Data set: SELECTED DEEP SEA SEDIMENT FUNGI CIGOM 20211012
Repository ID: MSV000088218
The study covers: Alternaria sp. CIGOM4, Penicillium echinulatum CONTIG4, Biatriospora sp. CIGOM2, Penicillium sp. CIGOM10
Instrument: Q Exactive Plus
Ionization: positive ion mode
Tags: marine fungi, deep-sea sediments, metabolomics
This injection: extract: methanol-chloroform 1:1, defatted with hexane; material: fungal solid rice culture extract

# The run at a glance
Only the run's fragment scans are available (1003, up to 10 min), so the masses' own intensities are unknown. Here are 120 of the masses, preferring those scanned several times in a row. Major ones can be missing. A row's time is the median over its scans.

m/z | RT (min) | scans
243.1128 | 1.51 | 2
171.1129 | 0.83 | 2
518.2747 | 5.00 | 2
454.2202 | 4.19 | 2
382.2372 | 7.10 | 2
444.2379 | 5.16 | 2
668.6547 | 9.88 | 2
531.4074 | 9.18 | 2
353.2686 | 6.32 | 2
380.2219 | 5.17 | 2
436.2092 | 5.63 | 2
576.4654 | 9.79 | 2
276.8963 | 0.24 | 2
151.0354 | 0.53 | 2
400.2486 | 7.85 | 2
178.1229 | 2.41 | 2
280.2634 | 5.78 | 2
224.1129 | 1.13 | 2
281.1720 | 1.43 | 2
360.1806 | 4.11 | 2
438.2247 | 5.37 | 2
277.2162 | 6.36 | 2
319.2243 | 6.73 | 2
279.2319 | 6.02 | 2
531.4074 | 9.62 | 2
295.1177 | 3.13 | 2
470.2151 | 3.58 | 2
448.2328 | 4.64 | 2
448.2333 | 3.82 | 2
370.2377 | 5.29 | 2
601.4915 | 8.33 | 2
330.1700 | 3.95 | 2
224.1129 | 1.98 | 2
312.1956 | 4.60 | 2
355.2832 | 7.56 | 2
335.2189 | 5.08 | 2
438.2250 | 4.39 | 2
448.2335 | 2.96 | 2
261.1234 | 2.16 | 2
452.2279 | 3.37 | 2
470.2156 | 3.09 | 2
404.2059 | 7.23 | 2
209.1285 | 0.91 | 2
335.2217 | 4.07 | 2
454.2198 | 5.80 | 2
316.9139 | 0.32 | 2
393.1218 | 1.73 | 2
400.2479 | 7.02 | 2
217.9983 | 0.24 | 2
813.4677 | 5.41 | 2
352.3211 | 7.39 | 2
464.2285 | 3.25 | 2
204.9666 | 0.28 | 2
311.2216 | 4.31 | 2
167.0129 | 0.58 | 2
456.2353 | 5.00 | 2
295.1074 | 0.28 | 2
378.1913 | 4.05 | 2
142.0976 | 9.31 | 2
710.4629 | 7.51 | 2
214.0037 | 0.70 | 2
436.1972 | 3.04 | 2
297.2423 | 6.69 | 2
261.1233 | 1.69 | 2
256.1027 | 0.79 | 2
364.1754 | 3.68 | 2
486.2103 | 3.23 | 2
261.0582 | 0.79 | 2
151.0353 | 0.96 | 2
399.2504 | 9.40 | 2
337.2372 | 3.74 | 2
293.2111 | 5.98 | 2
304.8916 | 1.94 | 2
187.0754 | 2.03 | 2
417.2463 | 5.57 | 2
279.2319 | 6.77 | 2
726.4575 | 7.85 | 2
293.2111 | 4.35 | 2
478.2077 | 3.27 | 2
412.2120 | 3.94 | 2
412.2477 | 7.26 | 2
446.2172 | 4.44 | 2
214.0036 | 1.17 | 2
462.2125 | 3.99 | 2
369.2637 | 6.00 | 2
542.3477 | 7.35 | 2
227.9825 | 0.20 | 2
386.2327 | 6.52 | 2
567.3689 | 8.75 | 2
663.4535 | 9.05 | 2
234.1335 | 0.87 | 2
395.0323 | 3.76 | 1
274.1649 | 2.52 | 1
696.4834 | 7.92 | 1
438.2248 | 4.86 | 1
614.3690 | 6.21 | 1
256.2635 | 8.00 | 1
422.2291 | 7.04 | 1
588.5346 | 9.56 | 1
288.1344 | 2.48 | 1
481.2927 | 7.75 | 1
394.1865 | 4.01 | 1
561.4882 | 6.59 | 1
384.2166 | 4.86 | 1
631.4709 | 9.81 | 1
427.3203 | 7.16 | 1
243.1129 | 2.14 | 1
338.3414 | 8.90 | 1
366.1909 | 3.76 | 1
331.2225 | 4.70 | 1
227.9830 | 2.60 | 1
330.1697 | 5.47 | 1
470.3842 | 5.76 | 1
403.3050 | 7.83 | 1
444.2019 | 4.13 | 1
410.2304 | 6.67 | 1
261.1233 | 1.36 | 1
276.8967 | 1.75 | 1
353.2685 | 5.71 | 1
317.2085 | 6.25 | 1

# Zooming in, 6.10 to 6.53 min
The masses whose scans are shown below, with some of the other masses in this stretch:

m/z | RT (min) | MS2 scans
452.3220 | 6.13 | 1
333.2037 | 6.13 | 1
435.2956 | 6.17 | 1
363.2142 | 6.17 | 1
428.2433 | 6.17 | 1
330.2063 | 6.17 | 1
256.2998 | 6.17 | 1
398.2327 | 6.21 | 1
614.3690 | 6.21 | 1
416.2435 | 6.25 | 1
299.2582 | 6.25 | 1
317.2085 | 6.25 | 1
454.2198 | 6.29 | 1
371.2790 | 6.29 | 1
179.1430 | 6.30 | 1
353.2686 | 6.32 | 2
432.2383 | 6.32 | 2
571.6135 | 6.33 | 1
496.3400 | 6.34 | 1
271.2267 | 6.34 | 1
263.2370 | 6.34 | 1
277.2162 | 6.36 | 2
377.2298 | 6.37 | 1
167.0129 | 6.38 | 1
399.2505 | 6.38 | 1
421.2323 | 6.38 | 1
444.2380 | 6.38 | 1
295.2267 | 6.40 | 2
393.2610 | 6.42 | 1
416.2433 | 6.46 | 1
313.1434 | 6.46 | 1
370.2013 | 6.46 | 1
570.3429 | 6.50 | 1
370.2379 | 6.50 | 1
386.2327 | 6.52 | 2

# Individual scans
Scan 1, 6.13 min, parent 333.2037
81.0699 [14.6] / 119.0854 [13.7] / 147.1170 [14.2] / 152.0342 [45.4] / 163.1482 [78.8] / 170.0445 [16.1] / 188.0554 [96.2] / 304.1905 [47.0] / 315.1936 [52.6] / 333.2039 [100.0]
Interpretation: Composition C18H30NaO4+; not identified further. Another ion of the same compound would help confirm this.

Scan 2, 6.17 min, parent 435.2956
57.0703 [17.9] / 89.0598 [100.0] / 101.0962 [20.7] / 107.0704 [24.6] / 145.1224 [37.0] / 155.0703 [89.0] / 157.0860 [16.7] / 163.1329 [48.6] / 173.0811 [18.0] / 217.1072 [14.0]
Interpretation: C22H42O8, seen as [M+H]+. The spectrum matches Bis[2-(2-butoxyethoxy)ethyl] hexandioate, C(CCC(=O)OCCOCCOCCCC)CC(=O)OCCOCCOCCCC (MSI level 2). Stereochemistry is not determined.
Fragment ions:
217.1072: C10H17O5+
173.0811: C8H13O4+
163.1329: C8H19O3+ (piece *OCCOCCOCCCC)
157.0860: C8H13O3+
155.0703: C8H11O3+
145.1224: C8H17O2+ (piece *CCOCCOCCCC)
107.0704: C4H11O3+
101.0962: C6H13O+ (piece *CCOCCCC)
89.0598: C4H9O2+
57.0703: C4H9+ (piece *CCCC)

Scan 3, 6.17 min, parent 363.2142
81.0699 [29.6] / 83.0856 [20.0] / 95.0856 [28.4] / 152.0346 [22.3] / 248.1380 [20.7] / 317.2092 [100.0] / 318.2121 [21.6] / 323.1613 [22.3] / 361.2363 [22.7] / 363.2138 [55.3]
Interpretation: Best ion formula, uncertain: C19H32NaO5+.
Fragment ions:
363.2138: precursor
317.2092: C18H30NaO3+
95.0856: C7H11+
83.0856: C6H11+
81.0699: C6H9+

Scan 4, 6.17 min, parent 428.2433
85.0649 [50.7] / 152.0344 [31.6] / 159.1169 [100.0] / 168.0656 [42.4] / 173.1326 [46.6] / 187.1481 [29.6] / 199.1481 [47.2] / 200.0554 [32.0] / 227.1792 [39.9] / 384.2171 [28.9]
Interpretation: Composition C25H34NO5+; not identified further.
Fragment ions:
384.2171: C23H30NO4+
227.1792: C17H23+
200.0554: C8H10NO5+
199.1481: C15H19+
187.1481: C14H19+
173.1326: C13H17+
168.0656: C8H10NO3+
152.0344: C7H6NO3+
85.0649: C5H9O+

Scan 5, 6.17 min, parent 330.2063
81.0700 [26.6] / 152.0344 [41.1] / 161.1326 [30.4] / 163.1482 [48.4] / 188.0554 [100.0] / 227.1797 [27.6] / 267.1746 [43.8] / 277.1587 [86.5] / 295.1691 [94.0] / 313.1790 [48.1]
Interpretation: Losses from the precursor: NH3 to 313.1790, H2O + NH3 to 295.1691. By mass alone: 163.1482 C12H19+, 81.0700 C6H9+. Formula: undetermined. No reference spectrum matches.

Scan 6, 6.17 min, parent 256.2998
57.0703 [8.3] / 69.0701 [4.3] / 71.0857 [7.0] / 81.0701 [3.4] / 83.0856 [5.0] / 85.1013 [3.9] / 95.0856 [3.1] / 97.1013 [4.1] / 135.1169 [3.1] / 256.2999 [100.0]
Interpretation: Composition C17H38N+; not identified further.

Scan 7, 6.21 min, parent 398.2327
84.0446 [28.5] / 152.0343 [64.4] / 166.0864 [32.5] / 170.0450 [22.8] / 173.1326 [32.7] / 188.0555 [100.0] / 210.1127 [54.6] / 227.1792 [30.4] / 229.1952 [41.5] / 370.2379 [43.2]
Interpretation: Likely formula C24H31NO4 ([M+H]+, ion C24H32NO4+). Likely class: Pyrrolines.
Chance of each structure for C24H31NO4 [M+H]+:
Altercrasin E, CC=CC1C=C2C=CC3CC(C)CCC3C2(C)C(=O)C12C(=O)NC(C(C)O)C2=O, p=0.15
CC=CC=CC1C=CC2CC(C)C=CC2C1(C)C(O)=C1C(=O)NC(C(C)O)C1=O (in silico), p=0.10
not listed, p=0.75
Fragment ions:
370.2379: C23H32NO3+
229.1952: C17H25+
227.1792: C17H23+
210.1127: C11H16NO3+
173.1326: C13H17+
170.0450: C7H8NO4+
166.0864: C9H12NO2+
152.0343: C7H6NO3+
84.0446: C4H6NO+

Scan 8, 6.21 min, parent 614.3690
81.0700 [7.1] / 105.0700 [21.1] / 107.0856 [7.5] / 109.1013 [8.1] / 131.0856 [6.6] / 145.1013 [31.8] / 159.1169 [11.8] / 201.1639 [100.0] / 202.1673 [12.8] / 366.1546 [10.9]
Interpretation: Best ion formula, uncertain: C35H52NO8+.
Fragment ions:
366.1546: C18H24NO7+
201.1639: C15H21+
145.1013: C11H13+
131.0856: C10H11+
109.1013: C8H13+
107.0856: C8H11+
105.0700: C8H9+
81.0700: C6H9+

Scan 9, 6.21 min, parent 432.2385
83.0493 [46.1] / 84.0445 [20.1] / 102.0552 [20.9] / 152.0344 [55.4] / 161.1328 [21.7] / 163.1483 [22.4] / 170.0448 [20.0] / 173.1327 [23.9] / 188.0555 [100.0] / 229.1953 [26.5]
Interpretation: Likely formula C24H33NO6 ([M+H]+, ion C24H34NO6+).
Fragment ions:
229.1953: C17H25+
188.0555: C7H10NO5+
173.1327: C13H17+
170.0448: C7H8NO4+
163.1483: C12H19+
152.0344: C7H6NO3+
102.0552: C4H8NO2+
84.0445: C4H6NO+
83.0493: C5H7O+

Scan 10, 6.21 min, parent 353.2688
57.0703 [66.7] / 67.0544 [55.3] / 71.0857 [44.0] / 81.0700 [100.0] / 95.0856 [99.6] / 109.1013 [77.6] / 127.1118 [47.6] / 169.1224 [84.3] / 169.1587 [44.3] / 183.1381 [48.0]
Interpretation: Composition C21H37O4+; not identified further.
Fragment ions:
183.1381: C11H19O2+
169.1587: C11H21O+
169.1224: C10H17O2+
127.1118: C8H15O+
109.1013: C8H13+
95.0856: C7H11+
81.0700: C6H9+
71.0857: C5H11+
67.0544: C5H7+
57.0703: C4H9+

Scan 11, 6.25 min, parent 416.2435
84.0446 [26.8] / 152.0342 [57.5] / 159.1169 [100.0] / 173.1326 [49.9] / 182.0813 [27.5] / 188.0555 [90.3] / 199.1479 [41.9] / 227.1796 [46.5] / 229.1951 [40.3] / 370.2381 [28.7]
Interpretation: Likely formula C24H33NO5 ([M+H]+, ion C24H34NO5+).
Fragment ions:
370.2381: C23H32NO3+
229.1951: C17H25+
227.1796: C17H23+
199.1479: C15H19+
188.0555: C7H10NO5+
182.0813: C9H12NO3+
173.1326: C13H17+
152.0342: C7H6NO3+
84.0446: C4H6NO+

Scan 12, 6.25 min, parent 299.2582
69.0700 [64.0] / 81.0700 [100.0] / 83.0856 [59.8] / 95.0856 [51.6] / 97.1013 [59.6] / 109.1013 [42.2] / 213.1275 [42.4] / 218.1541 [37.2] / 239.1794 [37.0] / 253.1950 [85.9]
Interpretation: Composition C18H35O3+; not identified further.
Chance of each structure for C18H34O3 [M+H]+:
FA 18:1+1O, CCCCCCCCC1OC1CCCCCCCC(=O)O, p=0.11
10-Oxooctadecanoic acid, CCCCCCCCC(=O)CCCCCCCCC(=O)O, p=0.04
not listed, p=0.85
Fragment ions:
109.1013: C8H13+
97.1013: C7H13+
95.0856: C7H11+
83.0856: C6H11+
81.0700: C6H9+
69.0700: C5H9+

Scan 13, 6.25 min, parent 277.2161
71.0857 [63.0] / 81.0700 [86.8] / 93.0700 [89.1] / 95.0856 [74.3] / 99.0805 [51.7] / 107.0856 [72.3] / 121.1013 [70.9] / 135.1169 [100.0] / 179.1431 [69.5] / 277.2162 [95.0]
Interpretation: Composition C18H29O2+; not identified further.
Fragment ions:
277.2162: precursor
179.1431: C12H19O+
135.1169: C10H15+
121.1013: C9H13+
107.0856: C8H11+
99.0805: C6H11O+
95.0856: C7H11+
93.0700: C7H9+
81.0700: C6H9+
71.0857: C5H11+

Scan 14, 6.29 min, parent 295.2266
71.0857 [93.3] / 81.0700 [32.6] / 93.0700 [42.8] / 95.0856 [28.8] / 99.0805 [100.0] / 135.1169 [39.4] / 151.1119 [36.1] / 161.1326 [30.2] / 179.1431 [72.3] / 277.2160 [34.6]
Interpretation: Likely formula C18H30O3 ([M+H]+, ion C18H31O3+).
Fragment ions:
277.2160: C18H29O2+
179.1431: C12H19O+
151.1119: C10H15O+
135.1169: C10H15+
99.0805: C6H11O+
95.0856: C7H11+
93.0700: C7H9+
81.0700: C6H9+
71.0857: C5H11+

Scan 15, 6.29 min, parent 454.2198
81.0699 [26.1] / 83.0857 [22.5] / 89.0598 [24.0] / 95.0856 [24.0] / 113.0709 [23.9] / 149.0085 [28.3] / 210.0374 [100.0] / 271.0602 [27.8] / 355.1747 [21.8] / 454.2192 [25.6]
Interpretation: Likely formula C24H33NO6 ([M+Na]+, ion C24H33NNaO6+). Another ion of the same compound would help confirm this.
Fragment ions:
454.2192: precursor
355.1747: C19H26NNaO4+•
271.0602: C15H11O5+
210.0374: C7H9NNaO5+
149.0085: C4H5O6+
95.0856: C7H11+
83.0857: C6H11+
81.0699: C6H9+

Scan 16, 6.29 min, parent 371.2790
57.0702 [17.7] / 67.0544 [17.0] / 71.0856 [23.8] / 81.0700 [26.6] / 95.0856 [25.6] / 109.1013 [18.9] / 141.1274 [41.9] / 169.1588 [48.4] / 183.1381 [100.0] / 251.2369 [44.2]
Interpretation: A weak lead: MG 18:2;O, C21H38O5, [M+H]+.
Fragment ions:
251.2369: C17H31O+
183.1381: C11H19O2+
169.1588: C11H21O+
141.1274: C9H17O+
109.1013: C8H13+
95.0856: C7H11+
81.0700: C6H9+
71.0856: C5H11+
67.0544: C5H7+
57.0702: C4H9+

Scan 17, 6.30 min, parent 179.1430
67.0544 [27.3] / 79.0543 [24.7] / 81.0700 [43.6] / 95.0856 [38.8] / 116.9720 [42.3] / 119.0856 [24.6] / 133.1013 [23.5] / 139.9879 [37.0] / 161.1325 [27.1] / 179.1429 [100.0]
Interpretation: Losses from the precursor: C2H6O to 133.1013. By mass alone: 133.1013 C10H13+, 119.0856 C9H11+, 95.0856 C7H11+, 81.0700 C6H9+, 79.0543 C6H7+, 67.0544 C5H7+. Formula: undetermined. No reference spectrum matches.

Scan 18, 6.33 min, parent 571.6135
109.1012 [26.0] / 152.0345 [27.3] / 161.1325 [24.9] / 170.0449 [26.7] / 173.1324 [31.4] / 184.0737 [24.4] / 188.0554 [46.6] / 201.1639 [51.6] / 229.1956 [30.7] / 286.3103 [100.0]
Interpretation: The ion at 286.3103 would be the monomer if this is a proton-bound dimer. By mass alone: 173.1324 C13H17+, 170.0449 C7H8NO4+, 109.1012 C8H13+. Formula: undetermined. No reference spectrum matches.

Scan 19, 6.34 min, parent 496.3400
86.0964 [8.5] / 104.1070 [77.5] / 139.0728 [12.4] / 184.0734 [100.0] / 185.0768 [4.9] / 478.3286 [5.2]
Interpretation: Fragments are those of a lysophosphatidylcholine. Mass fits LPC 16:0, C24H50NO7P, as [M+H]+. The spectrum gives chain length, not branching or attachment site.
Fragment ions:
478.3286: C24H49NO6P+
184.0734: C5H15NO4P+
104.1070: C5H14NO+
86.0964: C5H12N+

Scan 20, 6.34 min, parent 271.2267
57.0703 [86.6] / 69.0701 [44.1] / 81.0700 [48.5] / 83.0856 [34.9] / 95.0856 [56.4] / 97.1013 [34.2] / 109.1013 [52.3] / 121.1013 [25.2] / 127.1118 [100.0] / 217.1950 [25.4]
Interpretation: Level 3: related to FA 18:2;O, with -C2H2 (-26.0157 Da). 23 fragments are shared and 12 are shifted. Formula C16H30O3, [M+H]+. Suggests C2H2 fewer. The formula is firmer than the structure.
Fragment ions:
217.1950: C16H25+
127.1118: C8H15O+
121.1013: C9H13+
109.1013: C8H13+
97.1013: C7H13+
95.0856: C7H11+
83.0856: C6H11+
81.0700: C6H9+
69.0701: C5H9+
57.0703: C4H9+

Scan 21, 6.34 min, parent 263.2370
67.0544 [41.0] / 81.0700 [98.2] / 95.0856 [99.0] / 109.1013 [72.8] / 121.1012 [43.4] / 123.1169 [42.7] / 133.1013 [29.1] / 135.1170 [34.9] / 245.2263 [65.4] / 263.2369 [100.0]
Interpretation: Composition C18H31O+; not identified further. Likely class: Fatty Acyls.
Fragment ions:
263.2369: precursor
245.2263: C18H29+
135.1170: C10H15+
133.1013: C10H13+
123.1169: C9H15+
121.1012: C9H13+
109.1013: C8H13+
95.0856: C7H11+
81.0700: C6H9+
67.0544: C5H7+

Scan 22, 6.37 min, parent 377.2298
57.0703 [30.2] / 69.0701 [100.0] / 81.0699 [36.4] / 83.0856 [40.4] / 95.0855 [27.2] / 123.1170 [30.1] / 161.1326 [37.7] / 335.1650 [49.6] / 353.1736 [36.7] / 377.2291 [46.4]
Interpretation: Best ion formula, uncertain: C20H34NaO5+.
Fragment ions:
377.2291: precursor
123.1170: C9H15+
95.0855: C7H11+
83.0856: C6H11+
81.0699: C6H9+
69.0701: C5H9+
57.0703: C4H9+

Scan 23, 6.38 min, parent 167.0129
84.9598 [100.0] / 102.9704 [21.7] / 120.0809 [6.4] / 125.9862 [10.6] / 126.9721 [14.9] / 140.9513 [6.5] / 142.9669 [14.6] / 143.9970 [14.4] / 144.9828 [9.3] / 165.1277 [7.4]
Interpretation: Formula: undetermined. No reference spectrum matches.

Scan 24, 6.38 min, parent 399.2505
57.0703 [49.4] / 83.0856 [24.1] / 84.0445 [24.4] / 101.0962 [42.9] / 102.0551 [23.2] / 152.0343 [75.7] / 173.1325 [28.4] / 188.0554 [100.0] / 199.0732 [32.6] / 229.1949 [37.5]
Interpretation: Composition C18H40O7P+; not identified further. Some main peaks are unassigned, so the spectrum may be mixed.

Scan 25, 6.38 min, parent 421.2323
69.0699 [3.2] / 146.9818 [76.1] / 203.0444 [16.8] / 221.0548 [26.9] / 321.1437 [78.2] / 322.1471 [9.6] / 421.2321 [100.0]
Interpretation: Likely formula C18H39O7P ([M+Na]+, ion C18H39NaO7P+). Likely class: Organic phosphoric acids and derivatives.
Chance of each structure for C18H39O7P [M+Na]+:
Tri(butoxyethyl)phosphate, CCCCOCCOP(=O)(OCCOCCCC)OCCOCCCC, p=0.17
not listed, p=0.83
Fragment ions:
421.2321: precursor
321.1437: C12H27NaO6P+
221.0548: C6H15NaO5P+
203.0444: C6H13NaO4P+
146.9818: C2H5NaO4P+
69.0699: C5H9+

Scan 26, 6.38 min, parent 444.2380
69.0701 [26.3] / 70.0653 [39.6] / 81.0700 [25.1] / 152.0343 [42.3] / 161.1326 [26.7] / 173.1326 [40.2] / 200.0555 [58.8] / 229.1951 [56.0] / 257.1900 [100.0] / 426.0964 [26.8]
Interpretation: Best ion formula, uncertain: C25H34NO6+.
Fragment ions:
257.1900: C18H25O+
229.1951: C17H25+
200.0555: C8H10NO5+
173.1326: C13H17+
152.0343: C7H6NO3+
81.0700: C6H9+
70.0653: C4H8N+
69.0701: C5H9+

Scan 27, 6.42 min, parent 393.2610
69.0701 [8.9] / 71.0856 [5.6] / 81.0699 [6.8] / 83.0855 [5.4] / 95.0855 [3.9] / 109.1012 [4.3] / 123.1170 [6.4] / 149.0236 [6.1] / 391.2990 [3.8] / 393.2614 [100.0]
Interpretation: By mass alone: 123.1170 C9H15+, 109.1012 C8H13+, 95.0855 C7H11+, 83.0855 C6H11+, 81.0699 C6H9+, 71.0856 C5H11+, 69.0701 C5H9+. Formula: undetermined. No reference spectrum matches.

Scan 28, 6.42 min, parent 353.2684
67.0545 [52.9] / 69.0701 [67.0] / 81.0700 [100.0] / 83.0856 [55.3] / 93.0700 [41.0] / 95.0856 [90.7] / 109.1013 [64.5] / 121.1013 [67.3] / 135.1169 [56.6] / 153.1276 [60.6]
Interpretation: Comes out with scan 16, and together they fit one molecule, C21H38O5, as [M+H]+ there and [M+H-H2O]+ here. The ion is then C21H37O4+.
Fragment ions:
153.1276: C10H17O+
135.1169: C10H15+
121.1013: C9H13+
109.1013: C8H13+
95.0856: C7H11+
93.0700: C7H9+
83.0856: C6H11+
81.0700: C6H9+
69.0701: C5H9+
67.0545: C5H7+

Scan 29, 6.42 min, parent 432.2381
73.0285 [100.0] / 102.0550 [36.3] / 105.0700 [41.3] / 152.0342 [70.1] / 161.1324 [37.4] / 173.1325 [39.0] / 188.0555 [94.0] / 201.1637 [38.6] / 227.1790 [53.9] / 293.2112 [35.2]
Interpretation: Likely formula C24H33NO6 ([M+H]+, ion C24H34NO6+).
Fragment ions:
293.2112: C18H29O3+
227.1790: C17H23+
201.1637: C15H21+
188.0555: C7H10NO5+
173.1325: C13H17+
152.0342: C7H6NO3+
105.0700: C8H9+
102.0550: C4H8NO2+
73.0285: C3H5O2+

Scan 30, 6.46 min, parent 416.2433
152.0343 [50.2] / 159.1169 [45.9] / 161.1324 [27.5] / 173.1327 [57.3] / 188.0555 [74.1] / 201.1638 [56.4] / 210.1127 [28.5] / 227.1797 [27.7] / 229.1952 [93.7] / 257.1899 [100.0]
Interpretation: Likely formula C24H33NO5 ([M+H]+, ion C24H34NO5+).
Fragment ions:
257.1899: C18H25O+
229.1952: C17H25+
227.1797: C17H23+
210.1127: C11H16NO3+
201.1638: C15H21+
188.0555: C7H10NO5+
173.1327: C13H17+
152.0343: C7H6NO3+

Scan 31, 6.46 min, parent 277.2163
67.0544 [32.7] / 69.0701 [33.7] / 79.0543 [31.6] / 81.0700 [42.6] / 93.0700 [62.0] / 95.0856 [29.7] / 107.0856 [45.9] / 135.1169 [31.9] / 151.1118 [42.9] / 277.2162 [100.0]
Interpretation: Composition C18H29O2+; not identified further.
Fragment ions:
277.2162: precursor
151.1118: C10H15O+
135.1169: C10H15+
107.0856: C8H11+
95.0856: C7H11+
93.0700: C7H9+
81.0700: C6H9+
79.0543: C6H7+
69.0701: C5H9+
67.0544: C5H7+

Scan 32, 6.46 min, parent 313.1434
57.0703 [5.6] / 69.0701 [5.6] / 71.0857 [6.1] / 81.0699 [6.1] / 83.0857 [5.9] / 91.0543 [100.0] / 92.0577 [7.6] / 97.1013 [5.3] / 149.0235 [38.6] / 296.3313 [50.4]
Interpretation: [M+H]+ of C19H20O4; probably Benzyl butyl phthalate, CCCCOC(=O)c1ccccc1C(=O)OCc1ccccc1 or a near isomer. Likely class: Benzene and substituted derivatives.
Chance of each structure for C19H20O4 [M+H]+:
Benzyl butyl phthalate, CCCCOC(=O)c1ccccc1C(=O)OCc1ccccc1, p=0.36
not listed, p=0.64
Fragment ions:
149.0235: C8H5O3+
97.1013: C7H13+
91.0543: C7H7+
83.0857: C6H11+
81.0699: C6H9+
71.0857: C5H11+
69.0701: C5H9+
57.0703: C4H9+

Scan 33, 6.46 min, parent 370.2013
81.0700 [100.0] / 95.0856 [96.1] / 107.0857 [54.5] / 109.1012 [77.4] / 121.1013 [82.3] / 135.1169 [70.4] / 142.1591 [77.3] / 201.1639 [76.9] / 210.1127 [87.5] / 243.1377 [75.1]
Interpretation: Best ion formula, uncertain: C22H28NO4+. Another ion of the same compound would help confirm this.
Fragment ions:
243.1377: C16H19O2+
210.1127: C11H16NO3+
201.1639: C15H21+
142.1591: C9H20N+
135.1169: C10H15+
121.1013: C9H13+
109.1012: C8H13+
107.0857: C8H11+
95.0856: C7H11+
81.0700: C6H9+

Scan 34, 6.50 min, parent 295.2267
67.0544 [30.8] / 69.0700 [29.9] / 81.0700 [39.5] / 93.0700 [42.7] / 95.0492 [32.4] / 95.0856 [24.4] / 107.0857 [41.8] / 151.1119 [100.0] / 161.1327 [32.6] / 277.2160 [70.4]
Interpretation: Likely formula C18H30O3 ([M+H]+, ion C18H31O3+). Likely class: Fatty Acyls.
Fragment ions:
277.2160: C18H29O2+
151.1119: C10H15O+
107.0857: C8H11+
95.0856: C7H11+
95.0492: C6H7O+
93.0700: C7H9+
81.0700: C6H9+
69.0700: C5H9+
67.0544: C5H7+

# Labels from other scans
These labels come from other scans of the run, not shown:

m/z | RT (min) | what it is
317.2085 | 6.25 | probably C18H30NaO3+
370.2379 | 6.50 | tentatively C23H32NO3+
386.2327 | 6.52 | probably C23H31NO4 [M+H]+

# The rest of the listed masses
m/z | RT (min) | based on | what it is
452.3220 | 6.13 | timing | probably [M+NH4]+ of the molecule that gives 435.2956 (putatively Bis[2-(2-butoxyethoxy)ethyl] hexandioate), usually a lab contaminant
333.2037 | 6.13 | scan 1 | probably C18H30NaO4+
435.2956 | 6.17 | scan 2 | putatively Bis[2-(2-butoxyethoxy)ethyl] hexandioate, C22H42O8 [M+H]+, usually a lab contaminant
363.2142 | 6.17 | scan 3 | tentatively C19H32NaO5+
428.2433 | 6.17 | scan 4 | C25H34NO5+
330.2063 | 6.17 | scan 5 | no label
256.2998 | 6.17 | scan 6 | probably C17H38N+
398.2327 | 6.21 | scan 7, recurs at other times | probably C24H31NO4 [M+H]+ (perhaps background, or a peak's tail)
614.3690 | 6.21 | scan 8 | tentatively C35H52NO8+
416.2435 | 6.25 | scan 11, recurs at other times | probably C24H33NO5 [M+H]+ (perhaps background, or a peak's tail)
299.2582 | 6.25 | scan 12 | C18H35O3+
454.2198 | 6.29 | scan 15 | probably C24H33NO6 [M+Na]+
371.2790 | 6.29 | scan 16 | tentatively MG 18:2;O, C21H38O5 [M+H]+
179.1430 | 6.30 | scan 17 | no label
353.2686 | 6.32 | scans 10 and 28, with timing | probably [M+H-H2O]+ of the molecule that gives 371.2790 (tentatively MG 18:2;O)
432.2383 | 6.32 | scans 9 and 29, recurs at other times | probably C24H33NO6 [M+H]+ (perhaps background, or a peak's tail)
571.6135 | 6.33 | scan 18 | no label
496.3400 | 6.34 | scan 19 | LPC 16:0, C24H50NO7P [M+H]+
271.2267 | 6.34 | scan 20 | probably C16H30O3 [M+H]+
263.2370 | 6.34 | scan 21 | C18H31O+
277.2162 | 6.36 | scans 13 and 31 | C18H29O2+
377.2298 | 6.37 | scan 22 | tentatively C20H34NaO5+
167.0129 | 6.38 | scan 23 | no label
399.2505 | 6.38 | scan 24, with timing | probably [M+H]+ of the molecule that gives 421.2323 (C18H39O7P)
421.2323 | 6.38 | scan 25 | probably C18H39O7P [M+Na]+
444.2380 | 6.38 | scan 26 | tentatively C25H34NO6+
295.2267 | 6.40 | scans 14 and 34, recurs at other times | probably C18H30O3 [M+H]+ (perhaps background, or a peak's tail)
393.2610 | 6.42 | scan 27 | no label
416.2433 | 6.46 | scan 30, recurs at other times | probably C24H33NO5 [M+H]+ (perhaps background, or a peak's tail)
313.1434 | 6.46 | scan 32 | likely Benzyl butyl phthalate or an isomer, C19H20O4 [M+H]+, usually a lab contaminant
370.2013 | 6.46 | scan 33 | tentatively C22H28NO4+
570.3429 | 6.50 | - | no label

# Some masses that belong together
- At 6.17 min, 2 masses probably come from one molecule, putatively Bis[2-(2-butoxyethoxy)ethyl] hexandioate (C22H42O8), usually a lab contaminant: 435.2956 [M+H]+ and 452.3220 [M+NH4]+.
- At 6.29 min, 2 masses probably come from one molecule, tentatively MG 18:2;O (C21H38O5): 371.2790 [M+H]+ and 353.2686 [M+H-H2O]+.
- At 6.38 min, 2 masses probably come from one molecule, C18H39O7P: 421.2323 [M+Na]+ and 399.2505 [M+H]+.